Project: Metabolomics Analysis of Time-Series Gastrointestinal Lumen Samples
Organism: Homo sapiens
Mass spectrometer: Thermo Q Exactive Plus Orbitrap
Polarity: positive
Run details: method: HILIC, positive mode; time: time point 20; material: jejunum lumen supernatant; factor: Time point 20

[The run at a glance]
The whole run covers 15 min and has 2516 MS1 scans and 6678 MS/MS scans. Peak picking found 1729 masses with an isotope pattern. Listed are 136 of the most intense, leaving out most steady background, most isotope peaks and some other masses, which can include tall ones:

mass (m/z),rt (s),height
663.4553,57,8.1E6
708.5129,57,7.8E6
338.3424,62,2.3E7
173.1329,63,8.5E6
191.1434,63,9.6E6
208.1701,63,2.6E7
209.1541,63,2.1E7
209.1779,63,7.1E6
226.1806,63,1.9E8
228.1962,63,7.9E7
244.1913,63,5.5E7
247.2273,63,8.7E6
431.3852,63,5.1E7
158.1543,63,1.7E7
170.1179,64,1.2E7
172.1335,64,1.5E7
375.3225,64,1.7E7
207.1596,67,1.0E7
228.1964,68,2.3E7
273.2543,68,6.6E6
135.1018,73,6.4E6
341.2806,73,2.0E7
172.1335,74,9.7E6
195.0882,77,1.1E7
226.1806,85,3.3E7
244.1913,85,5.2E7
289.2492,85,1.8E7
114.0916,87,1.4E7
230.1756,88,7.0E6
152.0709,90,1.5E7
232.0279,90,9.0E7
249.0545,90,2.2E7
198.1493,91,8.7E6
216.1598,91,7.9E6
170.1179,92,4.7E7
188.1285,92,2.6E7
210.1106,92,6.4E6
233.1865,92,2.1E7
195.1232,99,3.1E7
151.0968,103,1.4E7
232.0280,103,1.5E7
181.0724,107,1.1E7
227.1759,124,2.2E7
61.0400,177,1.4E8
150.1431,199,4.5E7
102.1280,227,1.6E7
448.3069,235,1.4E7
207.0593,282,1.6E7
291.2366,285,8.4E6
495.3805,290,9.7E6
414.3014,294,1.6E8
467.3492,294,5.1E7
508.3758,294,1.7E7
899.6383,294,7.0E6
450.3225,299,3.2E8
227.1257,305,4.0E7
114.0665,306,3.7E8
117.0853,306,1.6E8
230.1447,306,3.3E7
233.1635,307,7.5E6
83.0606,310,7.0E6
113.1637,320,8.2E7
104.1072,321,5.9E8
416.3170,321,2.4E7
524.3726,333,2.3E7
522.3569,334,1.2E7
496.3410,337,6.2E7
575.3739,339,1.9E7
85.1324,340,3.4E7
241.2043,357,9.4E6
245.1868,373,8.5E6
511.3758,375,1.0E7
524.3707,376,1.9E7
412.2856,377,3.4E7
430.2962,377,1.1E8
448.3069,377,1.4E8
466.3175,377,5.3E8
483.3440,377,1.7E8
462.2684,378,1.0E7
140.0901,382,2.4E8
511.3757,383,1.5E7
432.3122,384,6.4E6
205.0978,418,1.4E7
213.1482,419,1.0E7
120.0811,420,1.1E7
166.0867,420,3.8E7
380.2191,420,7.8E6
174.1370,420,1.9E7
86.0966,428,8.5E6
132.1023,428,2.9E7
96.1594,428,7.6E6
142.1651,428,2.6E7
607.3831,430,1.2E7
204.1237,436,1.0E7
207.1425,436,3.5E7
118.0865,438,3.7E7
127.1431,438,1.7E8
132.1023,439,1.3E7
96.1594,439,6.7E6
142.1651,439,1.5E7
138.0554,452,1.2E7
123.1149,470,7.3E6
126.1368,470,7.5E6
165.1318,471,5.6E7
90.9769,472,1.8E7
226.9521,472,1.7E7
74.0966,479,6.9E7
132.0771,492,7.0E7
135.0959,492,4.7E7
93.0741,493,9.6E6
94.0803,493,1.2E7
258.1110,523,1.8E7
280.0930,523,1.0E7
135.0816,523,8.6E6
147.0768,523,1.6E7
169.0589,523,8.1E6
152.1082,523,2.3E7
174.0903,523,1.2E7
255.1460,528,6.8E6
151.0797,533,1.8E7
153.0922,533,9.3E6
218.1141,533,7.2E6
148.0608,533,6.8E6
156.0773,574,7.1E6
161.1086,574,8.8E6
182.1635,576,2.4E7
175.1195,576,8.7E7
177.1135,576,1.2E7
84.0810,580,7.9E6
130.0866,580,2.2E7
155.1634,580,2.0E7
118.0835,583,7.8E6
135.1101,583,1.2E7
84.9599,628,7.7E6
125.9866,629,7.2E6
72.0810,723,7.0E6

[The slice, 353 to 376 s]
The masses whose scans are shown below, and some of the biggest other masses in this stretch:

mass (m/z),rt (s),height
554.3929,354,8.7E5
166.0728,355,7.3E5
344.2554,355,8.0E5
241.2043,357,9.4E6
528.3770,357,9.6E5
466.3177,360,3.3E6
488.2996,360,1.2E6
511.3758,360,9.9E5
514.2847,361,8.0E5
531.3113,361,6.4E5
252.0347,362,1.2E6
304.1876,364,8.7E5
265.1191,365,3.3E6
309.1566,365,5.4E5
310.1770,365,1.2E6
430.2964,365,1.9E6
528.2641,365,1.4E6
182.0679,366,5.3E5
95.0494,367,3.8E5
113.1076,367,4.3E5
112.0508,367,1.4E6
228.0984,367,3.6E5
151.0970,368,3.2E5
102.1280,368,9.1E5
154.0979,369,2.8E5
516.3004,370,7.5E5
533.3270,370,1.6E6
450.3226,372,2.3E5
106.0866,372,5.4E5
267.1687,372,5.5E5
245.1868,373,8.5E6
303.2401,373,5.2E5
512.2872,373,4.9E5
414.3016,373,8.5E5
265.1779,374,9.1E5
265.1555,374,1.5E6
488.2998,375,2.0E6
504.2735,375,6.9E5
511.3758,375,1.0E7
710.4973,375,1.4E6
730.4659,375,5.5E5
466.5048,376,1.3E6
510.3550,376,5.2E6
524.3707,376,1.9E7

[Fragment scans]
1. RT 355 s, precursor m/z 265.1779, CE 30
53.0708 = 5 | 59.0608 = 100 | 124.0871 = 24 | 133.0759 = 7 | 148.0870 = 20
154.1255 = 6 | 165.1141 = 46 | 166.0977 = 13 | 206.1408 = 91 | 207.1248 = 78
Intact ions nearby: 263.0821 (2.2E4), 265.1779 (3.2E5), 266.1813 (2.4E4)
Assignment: Best ion formula, uncertain: C12H21N6O+. Another ion of the same compound would help confirm this.
Annotated peaks:
m/z 207.1248 C10H15N4O+ (loss of C2H6N2)
m/z 206.1408 C10H16N5+ (loss of C2H5NO)
m/z 166.0977 C8H12N3O+ (loss of C4H9N3)
m/z 165.1141 C8H13N4+
m/z 148.0870 C8H10N3+
m/z 133.0759 C8H9N2+
m/z 124.0871 C6H10N3+
m/z 59.0608 C2H7N2+

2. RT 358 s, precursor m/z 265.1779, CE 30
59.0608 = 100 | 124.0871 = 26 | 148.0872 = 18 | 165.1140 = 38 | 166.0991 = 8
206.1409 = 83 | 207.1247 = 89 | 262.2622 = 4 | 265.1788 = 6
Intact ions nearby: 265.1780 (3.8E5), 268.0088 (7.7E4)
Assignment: Best ion formula, uncertain: C12H21N6O+. Another ion of the same compound would help confirm this.
Annotated peaks:
m/z 265.1788 precursor
m/z 207.1247 C10H15N4O+ (loss of C2H6N2)
m/z 206.1409 C10H16N5+ (loss of C2H5NO)
m/z 165.1140 C8H13N4+
m/z 148.0872 C8H10N3+
m/z 124.0871 C6H10N3+
m/z 59.0608 C2H7N2+

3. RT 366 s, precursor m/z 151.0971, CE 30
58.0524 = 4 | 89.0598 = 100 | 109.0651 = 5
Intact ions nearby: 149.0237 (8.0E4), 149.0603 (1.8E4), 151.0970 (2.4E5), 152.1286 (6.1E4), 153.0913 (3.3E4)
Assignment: C6H15O4+; most likely C6H14O4 as [M+H]+. No structure assigned.
Annotated peaks:
m/z 89.0598 C4H9O2+ (loss of C2H6O2)
Chance of each structure for C6H14O4 [M+H]+:
Triethylene glycol, OCCOCCOCCO: 41%
none of these: 59%

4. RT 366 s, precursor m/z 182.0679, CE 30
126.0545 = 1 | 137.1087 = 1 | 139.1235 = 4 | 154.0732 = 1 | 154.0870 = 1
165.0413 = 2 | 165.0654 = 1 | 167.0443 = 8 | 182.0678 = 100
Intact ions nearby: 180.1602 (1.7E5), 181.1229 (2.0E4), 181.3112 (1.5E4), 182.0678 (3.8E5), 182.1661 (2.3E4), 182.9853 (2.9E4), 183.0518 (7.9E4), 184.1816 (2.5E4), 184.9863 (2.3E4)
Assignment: C6H8N5O2+; most likely C6H7N5O2 as [M+H]+. No structure assigned. Class: Imidazopyrimidines.
Annotated peaks:
m/z 182.0678 precursor
m/z 167.0443 C5H5N5O2+•
m/z 165.0413 C6H5N4O2+ (loss of NH3)
m/z 154.0732 C5H8N5O+ (loss of CO)
Chance of each structure for C6H7N5O2 [M+H]+:
2-amino-8-methoxy-1,7-dihydropurin-6-one, COc1nc2nc(N)[nH]c(=O)c2[nH]1: 21%
2-amino-6-methoxy-7,9-dihydropurin-8-one, COc1nc(N)nc2[nH]c(=O)[nH]c12: 9%
2-imino-7-methyl-3H-purine-6,8-diol, Cn1c(=O)[nH]c2[nH]c(N)nc(=O)c21: 4%
6-amino-2-methoxy-7,9-dihydropurin-8-one, COc1nc(N)c2[nH]c(=O)[nH]c2n1: 3%
none of these: 63%

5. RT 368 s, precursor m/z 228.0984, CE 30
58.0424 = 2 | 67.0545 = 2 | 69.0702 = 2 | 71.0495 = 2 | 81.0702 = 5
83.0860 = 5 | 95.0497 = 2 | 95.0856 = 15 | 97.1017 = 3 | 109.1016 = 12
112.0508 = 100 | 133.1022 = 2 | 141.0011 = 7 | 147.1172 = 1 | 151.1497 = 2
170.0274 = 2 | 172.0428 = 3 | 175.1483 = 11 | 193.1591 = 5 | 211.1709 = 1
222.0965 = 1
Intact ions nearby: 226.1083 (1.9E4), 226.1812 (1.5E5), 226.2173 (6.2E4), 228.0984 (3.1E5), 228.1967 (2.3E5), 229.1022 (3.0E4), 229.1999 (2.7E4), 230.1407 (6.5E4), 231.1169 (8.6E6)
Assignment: [M+H]+ of C9H13N3O4; a weak lead is Deoxycytidine, N=c1ccn(C2CC(O)C(CO)O2)c(O)n1 or something close to it.
Annotated peaks:
m/z 112.0508 C4H6N3O+
m/z 109.1016 C8H13+
m/z 95.0856 C7H11+
m/z 83.0860 C6H11+
m/z 81.0702 C6H9+
Chance of each structure for C9H13N3O4 [M+H]+:
Deoxycytidine, N=c1ccn(C2CC(O)C(CO)O2)c(O)n1: 35%
CC1OC(n2ccc(N)nc2=O)C(O)C1O: 4%
Pentopyranine-C, N=c1ccn(C2OCC(O)CC2O)c(O)n1: 3%
none of these: 58%

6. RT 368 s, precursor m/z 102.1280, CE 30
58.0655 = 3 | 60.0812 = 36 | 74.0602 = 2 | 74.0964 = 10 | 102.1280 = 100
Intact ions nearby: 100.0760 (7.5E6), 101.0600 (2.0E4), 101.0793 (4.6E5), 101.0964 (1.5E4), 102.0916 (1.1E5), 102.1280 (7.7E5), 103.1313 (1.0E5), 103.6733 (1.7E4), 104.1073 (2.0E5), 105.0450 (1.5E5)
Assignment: Ion formula C6H16N+; adduct and structure open. Class: Organonitrogen compounds.
Annotated peaks:
m/z 102.1280 precursor
m/z 74.0964 C4H12N+ (loss of C2H4)
m/z 60.0812 C3H10N+ (loss of C3H6)
m/z 58.0655 C3H8N+ (loss of C3H8)

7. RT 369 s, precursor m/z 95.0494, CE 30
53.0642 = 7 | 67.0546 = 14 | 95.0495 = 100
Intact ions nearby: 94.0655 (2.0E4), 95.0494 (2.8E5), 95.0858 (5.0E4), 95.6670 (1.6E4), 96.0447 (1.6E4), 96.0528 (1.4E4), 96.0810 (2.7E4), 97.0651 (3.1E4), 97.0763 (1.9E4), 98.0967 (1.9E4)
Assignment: Tentatively Phenol, Oc1ccccc1 (C6H6O, [M+H]+). This scan alone may not settle the call.
Annotated peaks:
m/z 95.0495 precursor
m/z 67.0546 C5H7+ (loss of CO)
Chance of each structure for C6H6O [M+H]+:
Phenol, Oc1ccccc1: 64%
bicyclo[2.2.0]hex-5-en-2-one, O=C1CC2C=CC12: 3%
none of these: 33%

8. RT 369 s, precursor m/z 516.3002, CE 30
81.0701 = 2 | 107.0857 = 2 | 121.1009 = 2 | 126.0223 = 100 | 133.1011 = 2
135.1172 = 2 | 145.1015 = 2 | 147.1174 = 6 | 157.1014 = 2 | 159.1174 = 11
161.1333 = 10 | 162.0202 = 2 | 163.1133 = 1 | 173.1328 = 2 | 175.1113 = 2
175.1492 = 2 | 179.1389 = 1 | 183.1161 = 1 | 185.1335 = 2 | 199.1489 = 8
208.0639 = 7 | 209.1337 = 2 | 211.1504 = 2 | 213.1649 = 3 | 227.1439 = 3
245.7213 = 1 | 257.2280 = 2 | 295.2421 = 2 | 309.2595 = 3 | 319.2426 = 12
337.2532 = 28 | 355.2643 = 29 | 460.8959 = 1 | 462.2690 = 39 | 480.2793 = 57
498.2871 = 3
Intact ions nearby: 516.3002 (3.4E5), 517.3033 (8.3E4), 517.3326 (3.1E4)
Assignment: C26H46NO7S+; most likely C26H45NO7S as [M+H]+. No structure assigned. Class: Steroids and steroid derivatives.
Annotated peaks:
m/z 480.2793 C26H42NO5S+ (loss of 2 H2O)
m/z 462.2690 C26H40NO4S+ (loss of 3 H2O)
m/z 355.2643 C24H35O2+
m/z 337.2532 C24H33O+
m/z 319.2426 C24H31+
m/z 208.0639 C7H14NO4S+
m/z 199.1489 C15H19+
m/z 161.1333 C12H17+
m/z 159.1174 C12H15+
m/z 147.1174 C11H15+
m/z 126.0223 C2H8NO3S+

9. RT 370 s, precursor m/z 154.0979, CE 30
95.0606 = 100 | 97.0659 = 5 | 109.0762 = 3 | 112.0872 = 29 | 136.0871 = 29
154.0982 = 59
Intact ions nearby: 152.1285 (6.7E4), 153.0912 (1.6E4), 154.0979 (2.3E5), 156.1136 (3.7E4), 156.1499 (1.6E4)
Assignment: Likely N-Acetylhistamine, CC(=O)NCCc1c[nH]cn1 (C7H11N3O, [M+H]+).
Annotated peaks:
m/z 154.0982 precursor
m/z 136.0871 C7H10N3+ (loss of H2O)
m/z 112.0872 C5H10N3+ (loss of C2H2O)
m/z 95.0606 C5H7N2+ from *CCc1c[nH]cn1
Chance of each structure for C7H11N3O [M+H]+:
N-Acetylhistamine, CC(=O)NCCc1c[nH]cn1: 88%
none of these: 12%

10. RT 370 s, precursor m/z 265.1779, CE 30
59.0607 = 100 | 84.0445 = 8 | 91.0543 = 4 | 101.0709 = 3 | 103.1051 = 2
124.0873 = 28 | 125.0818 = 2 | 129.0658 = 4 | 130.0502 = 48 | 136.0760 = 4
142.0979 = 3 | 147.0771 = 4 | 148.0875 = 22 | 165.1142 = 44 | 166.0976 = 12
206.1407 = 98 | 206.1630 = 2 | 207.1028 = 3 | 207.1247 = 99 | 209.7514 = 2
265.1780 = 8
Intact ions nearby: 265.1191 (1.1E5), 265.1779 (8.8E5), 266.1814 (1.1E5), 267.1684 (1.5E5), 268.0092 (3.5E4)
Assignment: Ion formula C12H21N6O+; adduct and structure open. Another ion of the same compound would help confirm this.
Annotated peaks:
m/z 265.1780 precursor
m/z 207.1247 C10H15N4O+ (loss of C2H6N2)
m/z 206.1407 C10H16N5+ (loss of C2H5NO)
m/z 166.0976 C8H12N3O+ (loss of C4H9N3)
m/z 165.1142 C8H13N4+
m/z 148.0875 C8H10N3+
m/z 124.0873 C6H10N3+
m/z 84.0445 C4H6NO+
m/z 59.0607 C2H7N2+

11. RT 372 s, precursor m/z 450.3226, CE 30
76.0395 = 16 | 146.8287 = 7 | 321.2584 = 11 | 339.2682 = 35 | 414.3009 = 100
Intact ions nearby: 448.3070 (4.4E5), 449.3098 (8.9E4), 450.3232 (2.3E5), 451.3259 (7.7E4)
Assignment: glycodeoxycholic acid, CC(CCC(=O)NCC(=O)O)C1CCC2C3CCC4CC(O)CCC4(C)C3CC(O)C12C or a close isomer (C26H43NO5, [M+H]+). Class: Steroids and steroid derivatives.
Annotated peaks:
m/z 414.3009 C26H40NO3+ (loss of 2 H2O)
m/z 339.2682 C24H35O+
m/z 321.2584 C24H33+
m/z 76.0395 C2H6NO2+
Chance of each structure for C26H43NO5 [M+H]+:
glycodeoxycholic acid, CC(CCC(=O)NCC(=O)O)C1CCC2C3CCC4CC(O)CCC4(C)C3CC(O)C12C: 16%
Glycoursodeoxycholic acid, CC(CCC(=O)NCC(=O)O)C1CCC2C3C(O)CC4CC(O)CCC4(C)C3CCC12C: 6%
none of these: 78%

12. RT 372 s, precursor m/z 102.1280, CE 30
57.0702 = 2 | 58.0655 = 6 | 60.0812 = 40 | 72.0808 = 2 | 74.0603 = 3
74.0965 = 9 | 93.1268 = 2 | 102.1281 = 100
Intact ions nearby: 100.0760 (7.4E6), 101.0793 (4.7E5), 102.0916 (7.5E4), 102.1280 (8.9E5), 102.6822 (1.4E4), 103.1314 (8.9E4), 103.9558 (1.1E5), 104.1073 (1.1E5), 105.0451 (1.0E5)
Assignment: Ion formula C6H16N+; adduct and structure open. Class: Organonitrogen compounds.
Annotated peaks:
m/z 102.1281 precursor
m/z 74.0965 C4H12N+ (loss of C2H4)
m/z 72.0808 C4H10N+ (loss of C2H6)
m/z 60.0812 C3H10N+ (loss of C3H6)
m/z 58.0655 C3H8N+ (loss of C3H8)
m/z 57.0702 C4H9+ (loss of C2H7N)

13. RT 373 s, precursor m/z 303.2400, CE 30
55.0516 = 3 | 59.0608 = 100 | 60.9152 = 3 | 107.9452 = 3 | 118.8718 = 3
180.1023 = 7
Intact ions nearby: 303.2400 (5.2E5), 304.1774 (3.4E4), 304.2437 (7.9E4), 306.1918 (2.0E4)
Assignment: Low-mass fragments fit 59.0608 C2H7N2+. Candidate ion formulas, none certain: C14H31N4O3+, score 0.30. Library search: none.

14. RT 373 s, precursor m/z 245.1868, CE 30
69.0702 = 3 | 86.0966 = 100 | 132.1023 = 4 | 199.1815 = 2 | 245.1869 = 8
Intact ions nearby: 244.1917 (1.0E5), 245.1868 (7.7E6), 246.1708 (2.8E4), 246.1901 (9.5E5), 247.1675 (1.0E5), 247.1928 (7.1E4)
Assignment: C12H25N2O3+; most likely C12H24N2O3 as [M+H]+. No structure assigned. Class: Carboxylic acids and derivatives.
Annotated peaks:
m/z 245.1869 precursor
m/z 86.0966 C5H12N+
Chance of each structure for C12H24N2O3 [M+H]+:
Isoleucylisoleucine, CCC(C)C(N)C(=O)NC(C(=O)O)C(C)CC: 6%
Leucylleucine, CC(C)CC(N)C(=O)NC(CC(C)C)C(=O)O: 5%
H-Leu-Ile-OH, CCC(C)C(NC(=O)C(N)CC(C)C)C(=O)O: 5%
H-Ile-Leu-OH, CCC(C)C(N)C(=O)NC(CC(C)C)C(=O)O: 4%
none of these: 80%

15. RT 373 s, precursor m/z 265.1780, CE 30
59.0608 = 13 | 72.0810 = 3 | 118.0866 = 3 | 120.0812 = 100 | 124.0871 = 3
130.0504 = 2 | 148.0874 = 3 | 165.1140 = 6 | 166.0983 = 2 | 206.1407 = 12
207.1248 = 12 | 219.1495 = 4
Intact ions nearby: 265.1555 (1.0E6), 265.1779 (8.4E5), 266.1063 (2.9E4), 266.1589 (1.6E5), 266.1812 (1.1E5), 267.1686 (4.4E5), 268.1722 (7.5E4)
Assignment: Best ion formula, uncertain: C12H21N6O+. Another ion of the same compound would help confirm this. The spectrum may be mixed.
Annotated peaks:
m/z 207.1248 C10H15N4O+ (loss of C2H6N2)
m/z 206.1407 C10H16N5+ (loss of C2H5NO)
m/z 165.1140 C8H13N4+
m/z 120.0812 C8H10N+
m/z 59.0608 C2H7N2+

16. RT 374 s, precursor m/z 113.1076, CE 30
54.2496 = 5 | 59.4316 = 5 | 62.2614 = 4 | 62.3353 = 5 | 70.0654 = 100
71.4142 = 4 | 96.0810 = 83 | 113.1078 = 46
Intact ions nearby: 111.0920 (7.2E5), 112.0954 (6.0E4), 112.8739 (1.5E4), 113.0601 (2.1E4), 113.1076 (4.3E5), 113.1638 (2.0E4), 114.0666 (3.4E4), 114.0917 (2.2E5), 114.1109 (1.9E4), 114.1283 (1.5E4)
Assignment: Ion formula C6H13N2+; adduct and structure open.
Annotated peaks:
m/z 113.1078 precursor
m/z 96.0810 C6H10N+ (loss of NH3)
m/z 70.0654 C4H8N+ (loss of C2H5N)
Chance of each structure for C6H12N2 [M+H]+:
2,4,5-trimethyl-2,3-dihydro-1H-imidazole, CC1=C(C)NC(C)N1: 6%
5,6-dimethyl-1,2,3,6-tetrahydropyrazine, CC1=NCCNC1C: 6%
1,2,3,6,7,8-hexahydro-1,4-diazocine, C1=NCCNCCC1: 6%
1-[(2R)-pyrrolidin-2-yl]ethanimine, CC(=N)C1CCCN1: 3%
none of these: 79%

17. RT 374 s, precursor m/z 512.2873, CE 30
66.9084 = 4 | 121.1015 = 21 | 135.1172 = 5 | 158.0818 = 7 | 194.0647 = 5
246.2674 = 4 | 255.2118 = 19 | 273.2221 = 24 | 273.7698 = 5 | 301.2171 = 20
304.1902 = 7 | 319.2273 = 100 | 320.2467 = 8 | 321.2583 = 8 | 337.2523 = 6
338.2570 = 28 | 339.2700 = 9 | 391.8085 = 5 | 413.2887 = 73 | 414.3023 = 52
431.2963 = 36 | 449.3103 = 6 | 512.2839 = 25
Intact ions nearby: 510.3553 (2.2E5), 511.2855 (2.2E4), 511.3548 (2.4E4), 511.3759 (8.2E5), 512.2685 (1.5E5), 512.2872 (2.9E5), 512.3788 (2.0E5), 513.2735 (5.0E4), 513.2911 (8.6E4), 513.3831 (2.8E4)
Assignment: C26H42NO9+; most likely C26H38O9 as [M+NH4]+. No structure assigned. The spectrum may be mixed.

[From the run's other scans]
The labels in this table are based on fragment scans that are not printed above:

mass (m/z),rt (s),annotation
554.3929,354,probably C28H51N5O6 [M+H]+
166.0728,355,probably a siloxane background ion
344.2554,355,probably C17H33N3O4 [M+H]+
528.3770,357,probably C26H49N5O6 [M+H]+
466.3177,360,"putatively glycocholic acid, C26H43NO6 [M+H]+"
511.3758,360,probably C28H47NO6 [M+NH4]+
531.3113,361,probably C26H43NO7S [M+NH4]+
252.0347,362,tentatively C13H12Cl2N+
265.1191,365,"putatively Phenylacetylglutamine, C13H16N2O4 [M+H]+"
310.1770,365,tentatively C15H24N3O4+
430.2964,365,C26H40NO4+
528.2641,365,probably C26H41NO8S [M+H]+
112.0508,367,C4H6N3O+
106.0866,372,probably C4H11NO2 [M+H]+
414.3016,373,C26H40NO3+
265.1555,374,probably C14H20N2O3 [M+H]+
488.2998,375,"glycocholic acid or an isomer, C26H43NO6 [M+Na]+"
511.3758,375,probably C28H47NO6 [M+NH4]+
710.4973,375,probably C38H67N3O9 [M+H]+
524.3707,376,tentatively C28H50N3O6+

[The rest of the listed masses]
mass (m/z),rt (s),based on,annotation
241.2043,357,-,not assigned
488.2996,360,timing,probably [M+Na]+ of the molecule that gives 466.3177 (putatively glycocholic acid)
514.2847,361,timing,probably [M+H]+ of the molecule that gives 531.3113 (C26H43NO7S)
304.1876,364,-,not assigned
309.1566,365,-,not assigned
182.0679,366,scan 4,probably C6H7N5O2 [M+H]+
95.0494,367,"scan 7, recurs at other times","tentatively Phenol, C6H6O [M+H]+ (perhaps background, or a peak's tail)"
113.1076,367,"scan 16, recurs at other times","C6H13N2+ (perhaps background, or a peak's tail)"
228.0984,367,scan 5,"tentatively Deoxycytidine or an isomer, C9H13N3O4 [M+H]+"
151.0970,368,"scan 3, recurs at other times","probably C6H14O4 [M+H]+ (perhaps background, or a peak's tail)"
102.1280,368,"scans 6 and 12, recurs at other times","C6H16N+ (perhaps background, or a peak's tail)"
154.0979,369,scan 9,"likely N-Acetylhistamine, C7H11N3O [M+H]+"
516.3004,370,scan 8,probably C26H45NO7S [M+H]+
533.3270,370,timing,probably [M+NH4]+ of the molecule that gives 516.3004 (C26H45NO7S)
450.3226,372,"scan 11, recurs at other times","glycodeoxycholic acid or an isomer, C26H43NO5 [M+H]+ (perhaps background, or a peak's tail)"
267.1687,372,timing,probably [M+Na]+ of the molecule that gives 245.1868 (C12H24N2O3)
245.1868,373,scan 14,probably C12H24N2O3 [M+H]+
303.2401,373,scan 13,not assigned
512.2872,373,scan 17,probably C26H38O9 [M+NH4]+ (the spectrum may be mixed)
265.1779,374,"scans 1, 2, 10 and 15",tentatively C12H21N6O+
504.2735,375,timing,probably [M+K]+ of the molecule that gives 488.2998 (glycocholic acid or an isomer)
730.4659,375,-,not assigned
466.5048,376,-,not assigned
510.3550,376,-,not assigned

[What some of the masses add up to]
- At 360 s, 2 masses probably come from one molecule, putatively glycocholic acid (C26H43NO6): 466.3177 [M+H]+ and 488.2996 [M+Na]+.
- At 361 s, 2 masses probably come from one molecule, C26H43NO7S: 531.3113 [M+NH4]+ and 514.2847 [M+H]+.
- At 370 s, 2 masses probably come from one molecule, C26H45NO7S: 516.3004 [M+H]+ and 533.3270 [M+NH4]+.
- At 373 s, 2 masses probably come from one molecule, C12H24N2O3: 245.1868 [M+H]+ and 267.1687 [M+Na]+.
- At 375 s, 2 masses probably come from one molecule, glycocholic acid or an isomer (C26H43NO6): 488.2998 [M+Na]+ and 504.2735 [M+K]+.